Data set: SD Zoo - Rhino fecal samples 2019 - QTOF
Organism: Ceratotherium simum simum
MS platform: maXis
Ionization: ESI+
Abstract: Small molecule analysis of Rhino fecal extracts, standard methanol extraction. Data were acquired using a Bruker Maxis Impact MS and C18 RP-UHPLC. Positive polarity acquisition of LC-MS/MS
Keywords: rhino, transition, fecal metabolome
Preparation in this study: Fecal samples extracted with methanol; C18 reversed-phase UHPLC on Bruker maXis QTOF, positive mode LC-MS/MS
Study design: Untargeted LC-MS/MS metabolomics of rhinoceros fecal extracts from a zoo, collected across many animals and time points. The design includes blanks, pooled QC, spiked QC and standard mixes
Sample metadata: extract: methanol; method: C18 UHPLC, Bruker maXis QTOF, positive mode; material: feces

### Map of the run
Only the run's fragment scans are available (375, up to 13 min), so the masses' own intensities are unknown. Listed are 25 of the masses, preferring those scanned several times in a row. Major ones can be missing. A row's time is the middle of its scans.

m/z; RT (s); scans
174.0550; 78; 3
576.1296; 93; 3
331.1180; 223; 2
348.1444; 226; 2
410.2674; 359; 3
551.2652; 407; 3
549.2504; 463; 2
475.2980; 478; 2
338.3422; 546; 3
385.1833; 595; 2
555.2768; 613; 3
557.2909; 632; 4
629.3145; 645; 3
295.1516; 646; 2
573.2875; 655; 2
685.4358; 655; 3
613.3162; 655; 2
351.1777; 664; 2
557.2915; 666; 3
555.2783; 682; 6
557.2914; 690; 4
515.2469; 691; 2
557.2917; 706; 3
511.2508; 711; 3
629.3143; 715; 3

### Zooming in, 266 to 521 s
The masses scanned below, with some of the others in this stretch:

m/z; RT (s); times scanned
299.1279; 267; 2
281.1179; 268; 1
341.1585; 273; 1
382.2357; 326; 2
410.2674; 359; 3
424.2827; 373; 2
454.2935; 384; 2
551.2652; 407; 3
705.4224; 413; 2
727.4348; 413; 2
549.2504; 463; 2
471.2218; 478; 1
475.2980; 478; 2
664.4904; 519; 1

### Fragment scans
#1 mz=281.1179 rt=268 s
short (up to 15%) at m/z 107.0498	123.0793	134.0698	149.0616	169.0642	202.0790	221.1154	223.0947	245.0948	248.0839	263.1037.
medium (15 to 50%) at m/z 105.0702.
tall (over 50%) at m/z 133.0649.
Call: The ion is C18H17O3+. Likely class: Furanoid lignans.
Peaks:
- 105.0702 C8H9+ (C10H8O3 lost)
- 107.0498 C7H7O+ (C11H10O2 lost)
- 133.0649 C9H9O+ (C9H8O2 lost)
- 169.0642 C12H9O+ (C6H8O2 lost)

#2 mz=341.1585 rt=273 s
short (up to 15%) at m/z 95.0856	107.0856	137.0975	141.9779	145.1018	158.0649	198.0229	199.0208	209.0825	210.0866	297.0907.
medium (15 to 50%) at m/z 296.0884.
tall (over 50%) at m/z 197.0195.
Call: Small ions: 145.1018 C11H13+, 95.0856 C7H11+. Formula: undetermined. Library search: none.

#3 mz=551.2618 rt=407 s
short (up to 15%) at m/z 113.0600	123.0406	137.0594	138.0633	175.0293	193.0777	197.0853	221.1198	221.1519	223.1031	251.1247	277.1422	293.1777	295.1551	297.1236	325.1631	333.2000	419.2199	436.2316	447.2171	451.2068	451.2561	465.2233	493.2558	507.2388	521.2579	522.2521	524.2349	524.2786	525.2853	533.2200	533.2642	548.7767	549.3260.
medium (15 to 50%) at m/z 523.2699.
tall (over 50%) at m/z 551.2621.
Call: Ion formula probably C30H40NaO8+.

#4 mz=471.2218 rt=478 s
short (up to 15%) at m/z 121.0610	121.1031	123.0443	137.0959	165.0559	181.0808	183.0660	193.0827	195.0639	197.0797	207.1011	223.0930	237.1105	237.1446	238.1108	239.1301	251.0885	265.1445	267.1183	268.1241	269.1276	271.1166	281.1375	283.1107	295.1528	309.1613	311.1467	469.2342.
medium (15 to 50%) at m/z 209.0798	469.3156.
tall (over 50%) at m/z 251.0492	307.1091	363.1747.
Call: Small ions: 137.0959 C9H13O+. Formula: undetermined. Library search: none.

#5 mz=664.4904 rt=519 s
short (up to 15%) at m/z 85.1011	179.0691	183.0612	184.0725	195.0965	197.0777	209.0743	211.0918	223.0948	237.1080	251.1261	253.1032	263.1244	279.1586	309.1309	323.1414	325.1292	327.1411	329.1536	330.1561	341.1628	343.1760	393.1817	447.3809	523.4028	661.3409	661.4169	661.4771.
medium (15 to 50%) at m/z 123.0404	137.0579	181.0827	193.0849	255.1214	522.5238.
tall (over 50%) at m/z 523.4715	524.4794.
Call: The ion is C35H71NO8P+. This scan alone may not settle the call.

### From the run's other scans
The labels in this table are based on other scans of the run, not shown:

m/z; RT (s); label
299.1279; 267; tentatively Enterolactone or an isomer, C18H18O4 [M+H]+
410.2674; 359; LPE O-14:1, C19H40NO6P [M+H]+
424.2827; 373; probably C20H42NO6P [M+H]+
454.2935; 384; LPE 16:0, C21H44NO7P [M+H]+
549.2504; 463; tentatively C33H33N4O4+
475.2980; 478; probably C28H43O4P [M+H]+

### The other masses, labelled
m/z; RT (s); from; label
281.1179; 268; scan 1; C18H17O3+
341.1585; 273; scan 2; unassigned
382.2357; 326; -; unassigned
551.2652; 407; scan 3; tentatively C30H40NaO8+
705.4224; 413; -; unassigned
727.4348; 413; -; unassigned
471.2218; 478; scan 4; unassigned
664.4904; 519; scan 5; probably C35H71NO8P+